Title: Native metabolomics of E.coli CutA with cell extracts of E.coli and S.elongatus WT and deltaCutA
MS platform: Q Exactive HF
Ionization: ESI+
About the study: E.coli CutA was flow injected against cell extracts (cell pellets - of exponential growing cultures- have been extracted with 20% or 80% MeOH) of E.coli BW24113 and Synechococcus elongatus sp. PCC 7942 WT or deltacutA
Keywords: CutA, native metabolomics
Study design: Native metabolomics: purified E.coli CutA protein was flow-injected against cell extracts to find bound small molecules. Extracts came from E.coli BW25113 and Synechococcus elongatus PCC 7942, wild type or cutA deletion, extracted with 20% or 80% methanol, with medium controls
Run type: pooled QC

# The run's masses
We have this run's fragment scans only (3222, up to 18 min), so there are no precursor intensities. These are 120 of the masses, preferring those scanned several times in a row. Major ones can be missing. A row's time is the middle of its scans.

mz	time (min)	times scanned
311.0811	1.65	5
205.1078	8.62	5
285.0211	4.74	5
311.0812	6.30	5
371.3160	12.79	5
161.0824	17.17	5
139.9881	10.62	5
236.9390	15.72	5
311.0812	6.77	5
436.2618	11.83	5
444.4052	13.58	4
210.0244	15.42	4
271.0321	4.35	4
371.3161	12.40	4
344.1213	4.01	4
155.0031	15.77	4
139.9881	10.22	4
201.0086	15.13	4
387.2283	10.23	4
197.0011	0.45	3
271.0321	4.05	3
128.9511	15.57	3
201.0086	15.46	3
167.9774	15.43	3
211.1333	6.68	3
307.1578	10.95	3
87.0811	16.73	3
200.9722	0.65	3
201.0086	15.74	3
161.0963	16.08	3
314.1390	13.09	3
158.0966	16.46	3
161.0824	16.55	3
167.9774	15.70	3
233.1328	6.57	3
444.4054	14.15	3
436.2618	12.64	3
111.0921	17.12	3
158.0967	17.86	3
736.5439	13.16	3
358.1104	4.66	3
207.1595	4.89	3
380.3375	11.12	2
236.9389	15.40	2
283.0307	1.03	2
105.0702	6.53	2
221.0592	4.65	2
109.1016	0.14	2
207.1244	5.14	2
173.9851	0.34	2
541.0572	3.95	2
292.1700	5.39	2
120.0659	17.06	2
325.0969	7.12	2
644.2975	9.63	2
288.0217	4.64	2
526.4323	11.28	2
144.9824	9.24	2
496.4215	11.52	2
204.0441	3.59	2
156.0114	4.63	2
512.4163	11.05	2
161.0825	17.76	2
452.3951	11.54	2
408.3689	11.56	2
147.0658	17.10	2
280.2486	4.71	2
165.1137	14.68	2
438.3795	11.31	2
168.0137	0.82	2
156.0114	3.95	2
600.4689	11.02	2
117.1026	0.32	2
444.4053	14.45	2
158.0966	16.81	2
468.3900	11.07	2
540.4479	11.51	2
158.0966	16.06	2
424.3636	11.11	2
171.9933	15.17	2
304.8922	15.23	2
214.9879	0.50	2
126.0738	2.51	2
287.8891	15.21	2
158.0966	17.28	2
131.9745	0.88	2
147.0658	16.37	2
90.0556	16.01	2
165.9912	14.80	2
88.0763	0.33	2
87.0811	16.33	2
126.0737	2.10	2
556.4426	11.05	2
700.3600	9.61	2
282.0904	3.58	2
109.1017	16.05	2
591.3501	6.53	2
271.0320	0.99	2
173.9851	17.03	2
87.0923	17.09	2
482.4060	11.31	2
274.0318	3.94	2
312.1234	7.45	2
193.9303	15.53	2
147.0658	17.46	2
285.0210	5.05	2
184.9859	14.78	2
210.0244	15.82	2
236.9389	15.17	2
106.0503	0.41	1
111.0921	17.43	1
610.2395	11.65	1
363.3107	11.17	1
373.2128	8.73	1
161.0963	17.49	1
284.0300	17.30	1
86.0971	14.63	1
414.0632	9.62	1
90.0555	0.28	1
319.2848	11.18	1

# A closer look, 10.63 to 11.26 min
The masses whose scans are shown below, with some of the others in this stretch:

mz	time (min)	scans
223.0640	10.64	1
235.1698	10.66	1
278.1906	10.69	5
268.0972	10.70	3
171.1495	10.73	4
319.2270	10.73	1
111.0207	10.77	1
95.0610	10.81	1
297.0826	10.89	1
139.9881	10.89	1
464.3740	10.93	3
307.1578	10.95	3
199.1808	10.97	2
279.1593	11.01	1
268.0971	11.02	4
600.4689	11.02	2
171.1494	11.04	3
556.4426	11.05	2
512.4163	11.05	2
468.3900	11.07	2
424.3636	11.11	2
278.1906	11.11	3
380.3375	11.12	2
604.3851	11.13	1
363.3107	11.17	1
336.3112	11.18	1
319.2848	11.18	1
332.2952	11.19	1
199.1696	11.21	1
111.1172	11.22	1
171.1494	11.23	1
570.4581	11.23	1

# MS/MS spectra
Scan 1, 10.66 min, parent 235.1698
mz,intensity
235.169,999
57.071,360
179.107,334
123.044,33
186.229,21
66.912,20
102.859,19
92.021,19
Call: [M+H]+ of C15H22O2, probably 3,5-Ditert-butyl-4-hydroxybenzaldehyde, CC(C)(C)c1cc(C=O)cc(C(C)(C)C)c1O.
Peaks:
57.071 C4H9+ from *C(C)(C)C
123.044 C7H7O2+ loss of C8H16
179.107 C11H15O2+ from *c1cc(C=O)cc(C(C)(C)C)c1O
235.169 C15H23O2+ (precursor)
Chance of each structure for C15H22O2 [M+H]+:
3,5-Ditert-butyl-4-hydroxybenzaldehyde, CC(C)(C)c1cc(C=O)cc(C(C)(C)C)c1O, p=88%
3,5-Di-tert-butylsalicylaldehyde, CC(C)(C)c1cc(C=O)c(O)c(C(C)(C)C)c1, p=6%
something else, p=6%

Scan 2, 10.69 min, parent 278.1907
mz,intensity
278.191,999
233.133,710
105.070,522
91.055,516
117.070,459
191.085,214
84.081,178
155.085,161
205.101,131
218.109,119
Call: The ion is C20H24N+.
Peaks:
84.081 C5H10N+ loss of C15H14
91.055 C7H7+ loss of C13H17N
105.070 C8H9+ loss of C12H15N
117.070 C9H9+ loss of C11H15N
155.085 C12H11+ loss of C8H13N
205.101 C16H13+ loss of C4H11N
218.109 C17H14+•
233.133 C18H17+ loss of C2H7N
278.191 C20H24N+ (precursor)

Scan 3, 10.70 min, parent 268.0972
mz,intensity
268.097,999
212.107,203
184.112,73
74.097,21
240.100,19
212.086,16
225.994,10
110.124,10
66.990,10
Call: The ion is C16H14NO3+. Likely class: Coumarins and derivatives.
Peaks:
184.112 C13H14N+ loss of C3O3
212.107 C14H14NO+ loss of C2O2
268.097 C16H14NO3+ (precursor)

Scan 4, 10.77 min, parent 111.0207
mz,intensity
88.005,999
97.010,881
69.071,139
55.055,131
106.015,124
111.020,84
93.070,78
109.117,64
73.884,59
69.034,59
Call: Not annotated.

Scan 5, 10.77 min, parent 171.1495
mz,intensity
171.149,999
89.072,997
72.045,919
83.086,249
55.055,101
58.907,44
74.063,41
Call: Ion C9H19N2O+, likely [M+H]+ of C9H18N2O; structure open.
Peaks:
55.055 C4H7+ loss of C5H12N2O
72.045 C3H6NO+ loss of C6H13N
83.086 C6H11+ loss of C3H8N2O
89.072 C3H9N2O+ loss of C6H10
171.149 C9H19N2O+ (precursor)
Chance of each structure for C9H18N2O [M+H]+:
3-Cyclohexyl-1,1-dimethylurea, CN(C)C(=O)NC1CCCCC1, p=28%
something else, p=72%

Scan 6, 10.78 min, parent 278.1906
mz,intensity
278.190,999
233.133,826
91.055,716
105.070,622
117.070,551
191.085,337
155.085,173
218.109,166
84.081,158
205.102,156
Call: The ion is C20H24N+. Likely class: Dibenzocycloheptenes.
Peaks:
84.081 C5H10N+ loss of C15H14
91.055 C7H7+ loss of C13H17N
105.070 C8H9+ loss of C12H15N
117.070 C9H9+ loss of C11H15N
205.102 C16H13+ loss of C4H11N
218.109 C17H14+•
233.133 C18H17+ loss of C2H7N
278.190 C20H24N+ (precursor)

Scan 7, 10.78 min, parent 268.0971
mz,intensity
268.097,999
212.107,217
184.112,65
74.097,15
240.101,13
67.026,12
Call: The ion is C16H14NO3+. Likely class: Coumarins and derivatives.
Peaks:
184.112 C13H14N+ loss of C3O3
212.107 C14H14NO+ loss of C2O2
268.097 C16H14NO3+ (precursor)

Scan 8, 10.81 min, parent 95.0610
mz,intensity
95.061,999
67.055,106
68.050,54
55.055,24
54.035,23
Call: Ion C5H7N2+, likely [M+H]+ of C5H6N2; structure open.

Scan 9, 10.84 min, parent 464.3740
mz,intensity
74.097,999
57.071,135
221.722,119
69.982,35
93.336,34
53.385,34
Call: The ion is C28H50NO4+.
Peaks:
57.071 C4H9+
74.097 C4H12N+

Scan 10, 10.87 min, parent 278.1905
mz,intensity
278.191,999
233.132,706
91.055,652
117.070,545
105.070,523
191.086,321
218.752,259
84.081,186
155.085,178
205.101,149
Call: The ion is C20H24N+. Likely class: Dibenzocycloheptenes.
Peaks:
84.081 C5H10N+ loss of C15H14
91.055 C7H7+ loss of C13H17N
105.070 C8H9+ loss of C12H15N
117.070 C9H9+ loss of C11H15N
155.085 C12H11+ loss of C8H13N
191.086 C15H11+ loss of C5H13N
205.101 C16H13+ loss of C4H11N
233.132 C18H17+ loss of C2H7N
278.191 C20H24N+ (precursor)

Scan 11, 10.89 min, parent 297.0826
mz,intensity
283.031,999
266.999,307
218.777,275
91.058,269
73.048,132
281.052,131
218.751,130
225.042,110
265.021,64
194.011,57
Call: Reads as iron adduct ion (FeC10H25O4S+).

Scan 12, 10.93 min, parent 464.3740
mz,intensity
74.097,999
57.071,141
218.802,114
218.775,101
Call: The ion is C28H50NO4+.
Peaks:
57.071 C4H9+
74.097 C4H12N+

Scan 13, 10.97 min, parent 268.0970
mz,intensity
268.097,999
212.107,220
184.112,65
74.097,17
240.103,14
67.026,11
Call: The ion is C16H14NO3+. Likely class: Coumarins and derivatives.
Peaks:
184.112 C13H14N+ loss of C3O3
212.107 C14H14NO+ loss of C2O2
240.103 C15H14NO2+ loss of CO
268.097 C16H14NO3+ (precursor)

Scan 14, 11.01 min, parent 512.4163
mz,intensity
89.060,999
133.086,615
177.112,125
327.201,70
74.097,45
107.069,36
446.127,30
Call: Ion C26H58NO8+, likely [M+NH4]+ of C26H54O8; structure open. Likely class: Organooxygen compounds.
Peaks:
89.060 C4H9O2+
133.086 C6H13O3+
177.112 C8H17O4+
Chance of each structure for C26H54O8 [M+NH4]+:
Dodecylheptaglycol, CCCCCCCCCCCCOCCOCCOCCOCCOCCOCCOCCO, p=32%
CCCCCCCCCCC(C)OCCOCCOCCOCCOCCOCCOCCO (in silico), p=4%
something else, p=64%

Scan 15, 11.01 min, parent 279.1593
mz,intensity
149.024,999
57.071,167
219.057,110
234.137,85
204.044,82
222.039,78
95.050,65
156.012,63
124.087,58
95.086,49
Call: Ion C16H23O4+, likely [M+H]+ of C16H22O4; structure open. Likely class: Benzene and substituted derivatives.
Peaks:
57.071 C4H9+
95.050 C6H7O+ loss of C10H16O3
95.086 C7H11+ loss of C9H12O4
149.024 C8H5O3+ loss of C8H18O

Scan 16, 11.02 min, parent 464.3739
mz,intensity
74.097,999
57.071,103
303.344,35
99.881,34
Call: The ion is C28H50NO4+.
Peaks:
57.071 C4H9+
74.097 C4H12N+

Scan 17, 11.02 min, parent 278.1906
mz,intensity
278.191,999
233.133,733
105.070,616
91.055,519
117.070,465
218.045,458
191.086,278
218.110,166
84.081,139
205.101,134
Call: The ion is C20H24N+. Likely class: Dibenzocycloheptenes.
Peaks:
84.081 C5H10N+ loss of C15H14
91.055 C7H7+ loss of C13H17N
105.070 C8H9+ loss of C12H15N
117.070 C9H9+ loss of C11H15N
191.086 C15H11+ loss of C5H13N
205.101 C16H13+ loss of C4H11N
218.110 C17H14+•
233.133 C18H17+ loss of C2H7N
278.191 C20H24N+ (precursor)

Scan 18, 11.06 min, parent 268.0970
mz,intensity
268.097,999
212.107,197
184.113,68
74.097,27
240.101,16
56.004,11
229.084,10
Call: The ion is C16H14NO3+. Likely class: Coumarins and derivatives.
Peaks:
184.113 C13H14N+ loss of C3O3
212.107 C14H14NO+ loss of C2O2
268.097 C16H14NO3+ (precursor)

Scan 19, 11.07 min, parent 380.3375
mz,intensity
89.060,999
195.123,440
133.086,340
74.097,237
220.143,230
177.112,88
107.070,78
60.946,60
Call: The ion is C20H46NO5+. Likely class: Organooxygen compounds.
Peaks:
107.070 C4H11O3+
195.123 C8H19O5+ loss of C12H27N

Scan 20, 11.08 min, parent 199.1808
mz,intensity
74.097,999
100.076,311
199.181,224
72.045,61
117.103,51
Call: Ion C11H23N2O+, likely [M+H]+ of C11H22N2O; structure open. Likely class: Organic carbonic acids and derivatives.
Peaks:
72.045 C3H6NO+ loss of C8H17N
74.097 C4H12N+ loss of C7H11NO
100.076 C5H10NO+ loss of C6H13N
117.103 C5H13N2O+ loss of C6H10
199.181 C11H23N2O+ (precursor)
Chance of each structure for C11H22N2O [M+H]+:
3-cyclohexyl-1,1-diethylurea, CCN(CC)C(=O)NC1CCCCC1, p=20%
something else, p=80%

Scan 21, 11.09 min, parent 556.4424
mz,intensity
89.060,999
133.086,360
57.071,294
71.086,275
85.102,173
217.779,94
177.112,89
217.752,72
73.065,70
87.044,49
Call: [M+NH4]+ of C28H58O9; a weak lead is Octaethylene glycol monododecyl ether, CCCCCCCCCCCCOCCOCCOCCOCCOCCOCCOCCOCCO or something close to it. Likely class: Organooxygen compounds.
Peaks:
57.071 C4H9+
71.086 C5H11+
73.065 C4H9O+
85.102 C6H13+
87.044 C4H7O2+
89.060 C4H9O2+
133.086 C6H13O3+
Chance of each structure for C28H58O9 [M+NH4]+:
Octaethylene glycol monododecyl ether, CCCCCCCCCCCCOCCOCCOCCOCCOCCOCCOCCOCCO, p=43%
something else, p=57%

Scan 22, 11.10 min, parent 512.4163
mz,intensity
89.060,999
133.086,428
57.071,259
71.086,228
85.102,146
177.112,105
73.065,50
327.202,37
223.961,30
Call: [M+NH4]+ of C26H54O8; a weak lead is Dodecylheptaglycol, CCCCCCCCCCCCOCCOCCOCCOCCOCCOCCOCCO or something close to it. Likely class: Organooxygen compounds.
Peaks:
57.071 C4H9+
71.086 C5H11+
73.065 C4H9O+
85.102 C6H13+
89.060 C4H9O2+
133.086 C6H13O3+
177.112 C8H17O4+
Chance of each structure for C26H54O8 [M+NH4]+:
Dodecylheptaglycol, CCCCCCCCCCCCOCCOCCOCCOCCOCCOCCOCCO, p=33%
something else, p=67%

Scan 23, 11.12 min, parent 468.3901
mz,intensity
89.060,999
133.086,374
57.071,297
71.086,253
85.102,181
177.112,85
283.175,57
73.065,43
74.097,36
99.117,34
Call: [M+NH4]+ of C24H50O7; a weak lead is Hexaethylene glycol monododecyl ether, CCCCCCCCCCCCOCCOCCOCCOCCOCCOCCO or something close to it.
Peaks:
57.071 C4H9+
71.086 C5H11+
73.065 C4H9O+
85.102 C6H13+
Chance of each structure for C24H50O7 [M+NH4]+:
Hexaethylene glycol monododecyl ether, CCCCCCCCCCCCOCCOCCOCCOCCOCCOCCO, p=34%
something else, p=66%

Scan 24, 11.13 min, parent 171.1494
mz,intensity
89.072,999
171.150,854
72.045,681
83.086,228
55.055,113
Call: Ion C9H19N2O+, likely [M+H]+ of C9H18N2O; structure open.
Peaks:
55.055 C4H7+ loss of C5H12N2O
72.045 C3H6NO+ loss of C6H13N
83.086 C6H11+ loss of C3H8N2O
89.072 C3H9N2O+ loss of C6H10
171.150 C9H19N2O+ (precursor)
Chance of each structure for C9H18N2O [M+H]+:
3-Cyclohexyl-1,1-dimethylurea, CN(C)C(=O)NC1CCCCC1, p=28%
something else, p=72%

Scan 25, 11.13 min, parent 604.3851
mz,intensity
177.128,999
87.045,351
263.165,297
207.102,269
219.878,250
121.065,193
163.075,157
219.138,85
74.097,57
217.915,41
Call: [M+NH4]+ of C34H50O8, probably Cc1cc(CCC(=O)OCCOCCOCCOC(=O)CCc2cc(C)c(O)c(C(C)(C)C)c2)cc(C(C)(C)C)c1O. Likely class: Benzene and substituted derivatives.
Peaks:
87.045 C4H7O2+
121.065 C8H9O+
163.075 C10H11O2+
177.128 C12H17O+ from *Cc1cc(C)c(O)c(C(C)(C)C)c1
207.102 C12H15O3+
219.138 C14H19O2+ from *C(=O)CCc1cc(C)c(O)c(C(C)(C)C)c1
263.165 C16H23O3+ from *CCOC(=O)CCc1cc(C)c(O)c(C(C)(C)C)c1
Chance of each structure for C34H50O8 [M+NH4]+:
Cc1cc(CCC(=O)OCCOCCOCCOC(=O)CCc2cc(C)c(O)c(C(C)(C)C)c2)cc(C(C)(C)C)c1O, p=83%
something else, p=17%

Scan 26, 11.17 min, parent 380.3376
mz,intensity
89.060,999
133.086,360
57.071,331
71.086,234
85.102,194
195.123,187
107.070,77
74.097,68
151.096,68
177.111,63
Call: [M+NH4]+ of C20H42O5; probably 3,6,9,12-Tetraoxatetracosan-1-ol, CCCCCCCCCCCCOCCOCCOCCOCCO or a near isomer. Likely class: Organooxygen compounds.
Peaks:
57.071 C4H9+
71.086 C5H11+
85.102 C6H13+
107.070 C4H11O3+
151.096 C6H15O4+
195.123 C8H19O5+ loss of C12H27N

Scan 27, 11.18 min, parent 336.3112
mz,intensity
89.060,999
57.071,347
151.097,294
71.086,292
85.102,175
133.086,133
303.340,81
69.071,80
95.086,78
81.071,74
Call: [M+NH4]+ of C18H38O4; probably Triethylene Glycol Monododecyl Ether, CCCCCCCCCCCCOCCOCCOCCO or a near isomer. Likely class: Organooxygen compounds.
Peaks:
57.071 C4H9+
69.071 C5H9+
71.086 C5H11+
81.071 C6H9+
85.102 C6H13+
95.086 C7H11+
151.097 C6H15O4+ loss of C12H27N

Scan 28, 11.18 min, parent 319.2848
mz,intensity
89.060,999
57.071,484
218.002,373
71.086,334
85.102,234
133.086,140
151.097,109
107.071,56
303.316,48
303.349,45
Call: Comes out with scan 27, and the two masses fit one molecule, C18H38O4, as [M+NH4]+ there and [M+H]+ here. So this ion is probably C18H39O4+.
Peaks:
57.071 C4H9+
71.086 C5H11+
85.102 C6H13+
107.071 C4H11O3+
151.097 C6H15O4+ loss of C12H24

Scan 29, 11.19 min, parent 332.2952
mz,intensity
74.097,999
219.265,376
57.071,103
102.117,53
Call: Tentative composition C22H38NO+.
Peaks:
57.071 C4H9+
74.097 C4H12N+
Chance of each structure for C22H37NO [M+H]+:
CCN(CC)Cc1cc(C(C)(C)CC)cc(C2CCCCC2)c1O, p=11%
something else, p=89%

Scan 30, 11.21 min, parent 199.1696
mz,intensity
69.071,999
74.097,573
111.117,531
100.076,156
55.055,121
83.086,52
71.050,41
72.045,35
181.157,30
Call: Ion C12H23O2+, likely [M+H]+ of C12H22O2; structure open.
Peaks:
55.055 C4H7+ loss of C8H16O2
69.071 C5H9+ loss of C7H14O2
71.050 C4H7O+ loss of C8H16O
83.086 C6H11+ loss of C6H12O2
111.117 C8H15+ loss of C4H8O2

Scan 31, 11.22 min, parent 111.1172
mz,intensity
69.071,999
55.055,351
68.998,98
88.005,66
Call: The ion is C8H15+.
Peaks:
55.055 C4H7+ loss of C4H8
69.071 C5H9+ loss of C3H6

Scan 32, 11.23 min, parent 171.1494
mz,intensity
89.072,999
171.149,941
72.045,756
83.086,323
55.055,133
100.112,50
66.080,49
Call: Ion C9H19N2O+, likely [M+H]+ of C9H18N2O; structure open.
Peaks:
55.055 C4H7+ loss of C5H12N2O
72.045 C3H6NO+ loss of C6H13N
83.086 C6H11+ loss of C3H8N2O
89.072 C3H9N2O+ loss of C6H10
100.112 C6H14N+ loss of C3H5NO
171.149 C9H19N2O+ (precursor)
Chance of each structure for C9H18N2O [M+H]+:
3-Cyclohexyl-1,1-dimethylurea, CN(C)C(=O)NC1CCCCC1, p=28%
something else, p=72%

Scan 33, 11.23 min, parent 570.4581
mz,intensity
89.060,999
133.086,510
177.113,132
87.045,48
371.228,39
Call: Ion C29H64NO9+, likely [M+NH4]+ of C29H60O9; structure open. Likely class: Organooxygen compounds.
Peaks:
87.045 C4H7O2+
89.060 C4H9O2+
133.086 C6H13O3+
177.113 C8H17O4+
Chance of each structure for C29H60O9 [M+NH4]+:
CCCCCCCCCCCC(C)OCCOCCOCCOCCOCCOCCOCCOCCO, p=26%
CCCCCCCCCCCCCOCCOCCOCCOCCOCCOCCOCCOCCO, p=14%
CCCCCCCCCCC(CC)OCCOCCOCCOCCOCCOCCOCCOCCO (in silico), p=4%
CCCCCCC(CCCCCC)OCCOCCOCCOCCOCCOCCOCCOCCO (in silico), p=3%
something else, p=53%

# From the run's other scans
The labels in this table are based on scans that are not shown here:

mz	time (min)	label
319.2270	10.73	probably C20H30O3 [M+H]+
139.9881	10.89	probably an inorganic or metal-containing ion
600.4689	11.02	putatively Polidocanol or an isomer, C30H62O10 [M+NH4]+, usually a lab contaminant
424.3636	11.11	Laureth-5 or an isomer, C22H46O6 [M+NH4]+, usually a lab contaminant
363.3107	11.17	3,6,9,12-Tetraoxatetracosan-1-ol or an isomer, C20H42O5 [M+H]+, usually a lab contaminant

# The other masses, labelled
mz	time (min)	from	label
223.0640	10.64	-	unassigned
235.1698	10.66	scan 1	likely 3,5-Ditert-butyl-4-hydroxybenzaldehyde, C15H22O2 [M+H]+, usually a lab contaminant
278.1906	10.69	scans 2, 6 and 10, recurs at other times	C20H24N+ (perhaps background, or a peak's tail)
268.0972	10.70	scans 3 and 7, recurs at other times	C16H14NO3+ (perhaps background, or a peak's tail)
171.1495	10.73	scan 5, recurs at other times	probably C9H18N2O [M+H]+ (perhaps background, or a peak's tail)
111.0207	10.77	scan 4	unassigned
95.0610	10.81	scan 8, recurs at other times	probably C5H6N2 [M+H]+ (perhaps background, or a peak's tail)
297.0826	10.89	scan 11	probably an iron adduct ion
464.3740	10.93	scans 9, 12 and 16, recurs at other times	C28H50NO4+ (perhaps background, or a peak's tail)
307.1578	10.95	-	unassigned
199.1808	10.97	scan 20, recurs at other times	probably C11H22N2O [M+H]+ (perhaps background, or a peak's tail)
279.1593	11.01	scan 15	probably C16H22O4 [M+H]+
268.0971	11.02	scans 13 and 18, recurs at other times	C16H14NO3+ (perhaps background, or a peak's tail)
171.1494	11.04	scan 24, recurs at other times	probably C9H18N2O [M+H]+ (perhaps background, or a peak's tail)
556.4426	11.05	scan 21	tentatively Octaethylene glycol monododecyl ether or an isomer, C28H58O9 [M+NH4]+, usually a lab contaminant
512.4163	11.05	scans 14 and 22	tentatively Dodecylheptaglycol or an isomer, C26H54O8 [M+NH4]+, usually a lab contaminant
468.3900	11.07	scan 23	tentatively Hexaethylene glycol monododecyl ether or an isomer, C24H50O7 [M+NH4]+, usually a lab contaminant
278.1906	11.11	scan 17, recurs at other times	C20H24N+ (perhaps background, or a peak's tail)
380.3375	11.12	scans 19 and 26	likely 3,6,9,12-Tetraoxatetracosan-1-ol or an isomer, C20H42O5 [M+NH4]+, usually a lab contaminant
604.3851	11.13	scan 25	likely Cc1cc(CCC(=O)OCCOCCOCCOC(=O)CCc2cc(C)c(O)c(C(C)(C)C)c2)cc(C(C)(C)C)c1O, C34H50O8 [M+NH4]+, usually a lab contaminant
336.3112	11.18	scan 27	likely Triethylene Glycol Monododecyl Ether or an isomer, C18H38O4 [M+NH4]+, usually a lab contaminant
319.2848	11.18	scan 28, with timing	probably [M+H]+ of the molecule that gives 336.3112 (likely Triethylene Glycol Monododecyl Ether or an isomer), usually a lab contaminant
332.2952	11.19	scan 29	tentatively C22H38NO+
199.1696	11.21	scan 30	probably C12H22O2 [M+H]+
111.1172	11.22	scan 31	C8H15+
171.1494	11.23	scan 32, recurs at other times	probably C9H18N2O [M+H]+ (perhaps background, or a peak's tail)
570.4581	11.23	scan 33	probably C29H60O9 [M+NH4]+, in a PEG-type series, so probably a contaminant

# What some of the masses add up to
- At 11.18 min, 2 masses probably come from one molecule, likely Triethylene Glycol Monododecyl Ether or an isomer (C18H38O4), usually a lab contaminant: 336.3112 [M+NH4]+ and 319.2848 [M+H]+.